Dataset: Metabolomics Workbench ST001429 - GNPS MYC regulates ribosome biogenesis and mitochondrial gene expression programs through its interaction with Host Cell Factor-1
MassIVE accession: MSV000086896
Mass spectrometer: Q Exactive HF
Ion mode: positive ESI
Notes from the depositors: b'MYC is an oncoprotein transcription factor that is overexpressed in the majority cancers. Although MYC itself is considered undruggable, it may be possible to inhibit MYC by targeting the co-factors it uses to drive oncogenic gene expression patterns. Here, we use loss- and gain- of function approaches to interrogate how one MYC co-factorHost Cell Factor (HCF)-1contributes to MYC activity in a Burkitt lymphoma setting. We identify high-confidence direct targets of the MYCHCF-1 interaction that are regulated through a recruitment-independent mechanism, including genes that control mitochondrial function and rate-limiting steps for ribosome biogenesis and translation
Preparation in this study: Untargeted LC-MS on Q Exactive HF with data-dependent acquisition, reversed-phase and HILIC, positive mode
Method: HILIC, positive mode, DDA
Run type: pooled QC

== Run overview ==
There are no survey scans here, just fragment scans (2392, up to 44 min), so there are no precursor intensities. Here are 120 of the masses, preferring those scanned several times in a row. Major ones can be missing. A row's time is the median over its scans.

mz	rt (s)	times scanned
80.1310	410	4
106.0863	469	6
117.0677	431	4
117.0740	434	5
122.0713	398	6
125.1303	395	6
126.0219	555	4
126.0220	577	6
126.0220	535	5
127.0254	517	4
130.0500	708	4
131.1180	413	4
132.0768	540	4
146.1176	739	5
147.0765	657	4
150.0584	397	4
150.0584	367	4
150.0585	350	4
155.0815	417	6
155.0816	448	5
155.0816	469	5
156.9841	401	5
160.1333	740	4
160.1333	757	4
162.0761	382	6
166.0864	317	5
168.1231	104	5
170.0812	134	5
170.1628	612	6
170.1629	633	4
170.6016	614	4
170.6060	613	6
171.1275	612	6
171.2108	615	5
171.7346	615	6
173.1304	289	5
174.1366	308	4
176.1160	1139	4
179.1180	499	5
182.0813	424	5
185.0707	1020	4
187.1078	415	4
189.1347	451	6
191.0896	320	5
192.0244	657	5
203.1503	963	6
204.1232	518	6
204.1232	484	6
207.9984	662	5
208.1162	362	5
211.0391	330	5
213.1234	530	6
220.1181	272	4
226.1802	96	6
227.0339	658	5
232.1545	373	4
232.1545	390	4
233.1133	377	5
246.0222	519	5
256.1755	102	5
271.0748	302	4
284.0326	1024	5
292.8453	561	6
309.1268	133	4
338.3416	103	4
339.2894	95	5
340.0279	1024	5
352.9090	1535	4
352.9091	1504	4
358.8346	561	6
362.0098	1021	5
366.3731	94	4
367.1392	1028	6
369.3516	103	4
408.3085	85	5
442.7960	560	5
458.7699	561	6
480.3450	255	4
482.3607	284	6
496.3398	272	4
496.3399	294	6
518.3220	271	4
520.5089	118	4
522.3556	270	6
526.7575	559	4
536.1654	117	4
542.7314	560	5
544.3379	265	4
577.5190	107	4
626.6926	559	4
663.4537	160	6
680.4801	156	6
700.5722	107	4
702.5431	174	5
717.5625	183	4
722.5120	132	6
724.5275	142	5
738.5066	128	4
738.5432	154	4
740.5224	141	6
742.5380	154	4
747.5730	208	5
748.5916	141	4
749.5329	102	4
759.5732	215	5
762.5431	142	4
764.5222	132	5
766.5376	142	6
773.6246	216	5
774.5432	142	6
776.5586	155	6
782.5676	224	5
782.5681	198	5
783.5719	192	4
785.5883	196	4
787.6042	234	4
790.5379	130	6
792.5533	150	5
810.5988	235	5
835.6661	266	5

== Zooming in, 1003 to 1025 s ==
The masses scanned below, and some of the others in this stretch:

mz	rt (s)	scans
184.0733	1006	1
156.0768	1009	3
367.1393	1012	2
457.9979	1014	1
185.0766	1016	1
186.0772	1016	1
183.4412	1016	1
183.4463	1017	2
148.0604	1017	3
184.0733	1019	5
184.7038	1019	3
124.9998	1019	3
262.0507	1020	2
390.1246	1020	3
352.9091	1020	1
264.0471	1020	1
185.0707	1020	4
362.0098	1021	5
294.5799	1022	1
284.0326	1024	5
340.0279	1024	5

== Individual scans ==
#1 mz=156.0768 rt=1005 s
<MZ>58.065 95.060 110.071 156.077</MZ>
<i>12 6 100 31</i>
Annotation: C6H9N3O2, seen as [M+H]+; assigned to histidine, NC(Cc1c[nH]cn1)C(=O)O. (p = 0.90). Likely class: Carboxylic acids and derivatives.
Annotated peaks:
  58.065 C3H8N+ (loss of C3H2N2O2)
  95.060 C5H7N2+ (loss of CH3NO2)
  110.071 C5H8N3+ histidine immonium
  156.077 C6H10N3O2+ precursor
Structure candidates for C6H9N3O2 [M+H]+, most likely first:
  histidine, NC(Cc1c[nH]cn1)C(=O)O 90%
  none of these 10%

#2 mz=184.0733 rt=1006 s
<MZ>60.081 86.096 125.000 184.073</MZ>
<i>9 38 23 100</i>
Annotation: Composition C5H15NO4P+; not identified further. (p = 1.00).
Annotated peaks:
  60.081 C3H10N+ (loss of C2H5O4P)
  86.096 C5H12N+ (loss of H3PO4)
  125.000 C2H6O4P+ (loss of C3H9N)
  184.073 C5H15NO4P+ precursor

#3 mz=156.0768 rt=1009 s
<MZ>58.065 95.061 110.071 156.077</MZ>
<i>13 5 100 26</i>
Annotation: C6H9N3O2, seen as [M+H]+; assigned to histidine, NC(Cc1c[nH]cn1)C(=O)O. (p = 0.90). Likely class: Carboxylic acids and derivatives.
Annotated peaks:
  58.065 C3H8N+ (loss of C3H2N2O2)
  95.061 C5H7N2+ (loss of CH3NO2)
  110.071 C5H8N3+ histidine immonium
  156.077 C6H10N3O2+ precursor
Structure candidates for C6H9N3O2 [M+H]+, most likely first:
  histidine, NC(Cc1c[nH]cn1)C(=O)O 90%
  none of these 10%

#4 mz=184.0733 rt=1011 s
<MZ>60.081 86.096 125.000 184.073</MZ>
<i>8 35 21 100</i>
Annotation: Composition C5H15NO4P+; not identified further. (p = 1.00).
Annotated peaks:
  60.081 C3H10N+ (loss of C2H5O4P)
  86.096 C5H12N+ (loss of H3PO4)
  125.000 C2H6O4P+ (loss of C3H9N)
  184.073 C5H15NO4P+ precursor

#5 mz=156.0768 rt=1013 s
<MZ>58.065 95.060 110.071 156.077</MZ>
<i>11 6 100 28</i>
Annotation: Likely histidine, NC(Cc1c[nH]cn1)C(=O)O (C6H9N3O2, [M+H]+). (p = 0.90). Likely class: Carboxylic acids and derivatives.
Annotated peaks:
  58.065 C3H8N+ (loss of C3H2N2O2)
  95.060 C5H7N2+ (loss of CH3NO2)
  110.071 C5H8N3+ histidine immonium
  156.077 C6H10N3O2+ precursor
Structure candidates for C6H9N3O2 [M+H]+, most likely first:
  histidine, NC(Cc1c[nH]cn1)C(=O)O 90%
  none of these 10%

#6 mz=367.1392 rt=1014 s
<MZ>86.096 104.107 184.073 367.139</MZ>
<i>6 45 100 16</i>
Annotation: Composition C10H29N2O8P2+; not identified further. This ion alone may not settle the call. (p = 0.90).
Annotated peaks:
  86.096 C5H12N+
  104.107 C5H14NO+
  184.073 C5H15NO4P+ (loss of C5H14NO4P)
  367.139 C10H29N2O8P2+ precursor

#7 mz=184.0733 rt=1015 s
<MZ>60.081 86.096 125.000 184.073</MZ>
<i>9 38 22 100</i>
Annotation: Composition C5H15NO4P+; not identified further. (p = 1.00).
Annotated peaks:
  60.081 C3H10N+ (loss of C2H5O4P)
  86.096 C5H12N+ (loss of H3PO4)
  125.000 C2H6O4P+ (loss of C3H9N)
  184.073 C5H15NO4P+ precursor

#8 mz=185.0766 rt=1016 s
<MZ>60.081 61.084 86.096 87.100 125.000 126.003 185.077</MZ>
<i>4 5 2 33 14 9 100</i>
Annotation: Composition C5H15NO4P+; not identified further. What was isolated is the M+1 isotope of that ion.

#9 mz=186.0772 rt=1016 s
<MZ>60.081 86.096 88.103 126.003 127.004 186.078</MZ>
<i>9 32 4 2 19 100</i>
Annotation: Mass differences fit C3H9N to 127.004. Small ions: 60.081 C3H10N+.

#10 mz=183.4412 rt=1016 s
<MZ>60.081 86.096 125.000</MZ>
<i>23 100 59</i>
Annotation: Unassigned.

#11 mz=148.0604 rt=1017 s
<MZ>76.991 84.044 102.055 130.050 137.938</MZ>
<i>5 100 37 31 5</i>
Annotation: [M+H]+ of C5H9NO4; probably glutamic acid, NC(CCC(=O)O)C(=O)O or a near isomer. (p = 0.75). Likely class: Carboxylic acids and derivatives.
Annotated peaks:
  84.044 C4H6NO+ (loss of CH2O2 + H2O)
  102.055 C4H8NO2+ (loss of CH2O2)
  130.050 C5H8NO3+ (loss of H2O)
Structure candidates for C5H9NO4 [M+H]+, most likely first:
  glutamic acid, NC(CCC(=O)O)C(=O)O 46%
  none of these 54%

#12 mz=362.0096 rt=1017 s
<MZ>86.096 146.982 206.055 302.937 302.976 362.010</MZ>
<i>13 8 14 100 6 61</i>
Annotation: Reads as inorganic or metal-containing ion. (p = 0.80)

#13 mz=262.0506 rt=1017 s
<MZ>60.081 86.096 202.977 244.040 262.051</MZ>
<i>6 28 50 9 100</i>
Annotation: Ion formula probably C9H14ClN3O2P+. This ion alone may not settle the call. (p = 0.77).
Annotated peaks:
  202.977 C6H5ClN2O2P+ (loss of C3H9N)
  262.051 C9H14ClN3O2P+ precursor

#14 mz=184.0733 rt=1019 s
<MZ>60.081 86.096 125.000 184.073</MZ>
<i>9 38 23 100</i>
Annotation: Composition C5H15NO4P+; not identified further. (p = 1.00).
Annotated peaks:
  60.081 C3H10N+ (loss of C2H5O4P)
  86.096 C5H12N+ (loss of H3PO4)
  125.000 C2H6O4P+ (loss of C3H9N)
  184.073 C5H15NO4P+ precursor

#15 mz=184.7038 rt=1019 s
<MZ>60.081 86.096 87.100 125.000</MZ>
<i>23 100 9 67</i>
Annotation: Unknown.

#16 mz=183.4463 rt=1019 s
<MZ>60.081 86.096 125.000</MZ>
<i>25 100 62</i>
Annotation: Unassigned.

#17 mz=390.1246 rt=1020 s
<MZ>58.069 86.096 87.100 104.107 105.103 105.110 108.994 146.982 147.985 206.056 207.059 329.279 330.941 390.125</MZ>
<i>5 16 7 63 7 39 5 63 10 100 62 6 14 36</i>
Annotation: Small ions: 104.107 C5H14NO+, 86.096 C5H12N+.

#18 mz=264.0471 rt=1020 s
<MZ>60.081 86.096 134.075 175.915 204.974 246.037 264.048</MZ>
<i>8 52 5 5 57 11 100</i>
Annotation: Formula only (level 4): C8H13N3O3S2, [M+H]+.
Annotated peaks:
  60.081 C3H10N+
  86.096 C5H12N+ (loss of C3H2N2O3S2)
  134.075 C4H12N3S+ (loss of C4H2O3S)
  204.974 C5H5N2O3S2+ (loss of C3H9N)
  246.037 C8H12N3O2S2+ (loss of H2O)
  264.048 C8H14N3O3S2+ precursor

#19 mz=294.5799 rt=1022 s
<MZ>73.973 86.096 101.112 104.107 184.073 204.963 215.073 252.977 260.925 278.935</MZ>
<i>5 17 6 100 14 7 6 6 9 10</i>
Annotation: Small ions: 86.096 C5H12N+.

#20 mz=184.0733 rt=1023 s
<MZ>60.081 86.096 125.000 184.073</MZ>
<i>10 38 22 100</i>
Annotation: Composition C5H15NO4P+; not identified further. (p = 1.00).
Annotated peaks:
  60.081 C3H10N+ (loss of C2H5O4P)
  86.096 C5H12N+ (loss of H3PO4)
  125.000 C2H6O4P+ (loss of C3H9N)
  184.073 C5H15NO4P+ precursor

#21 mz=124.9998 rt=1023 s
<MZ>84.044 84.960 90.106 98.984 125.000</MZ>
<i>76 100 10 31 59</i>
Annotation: Composition C2H6O4P+; not identified further. Possibly formed in the source.

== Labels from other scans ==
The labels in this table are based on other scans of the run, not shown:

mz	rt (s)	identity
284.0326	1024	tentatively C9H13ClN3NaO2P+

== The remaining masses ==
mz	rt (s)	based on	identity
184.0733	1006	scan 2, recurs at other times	C5H15NO4P+ (perhaps background, or a peak's tail)
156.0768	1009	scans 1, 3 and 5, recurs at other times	histidine, C6H9N3O2 [M+H]+ (perhaps background, or a peak's tail)
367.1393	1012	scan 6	probably C10H29N2O8P2+
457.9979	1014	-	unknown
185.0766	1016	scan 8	perhaps an isotope peak of C5H15NO4P+
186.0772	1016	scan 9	unknown
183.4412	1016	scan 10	unknown
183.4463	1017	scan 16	unknown
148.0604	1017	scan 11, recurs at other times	likely glutamic acid or an isomer, C5H9NO4 [M+H]+ (perhaps background, or a peak's tail)
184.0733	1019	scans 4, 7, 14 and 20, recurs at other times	C5H15NO4P+ (perhaps background, or a peak's tail)
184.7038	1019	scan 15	unknown
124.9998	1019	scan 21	probably C2H6O4P+
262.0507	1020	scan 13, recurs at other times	tentatively C9H14ClN3O2P+ (perhaps background, or a peak's tail)
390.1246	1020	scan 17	unknown
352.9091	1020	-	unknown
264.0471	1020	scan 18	probably C8H13N3O3S2 [M+H]+
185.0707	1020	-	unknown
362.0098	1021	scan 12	probably an inorganic or metal-containing ion
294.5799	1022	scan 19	unknown
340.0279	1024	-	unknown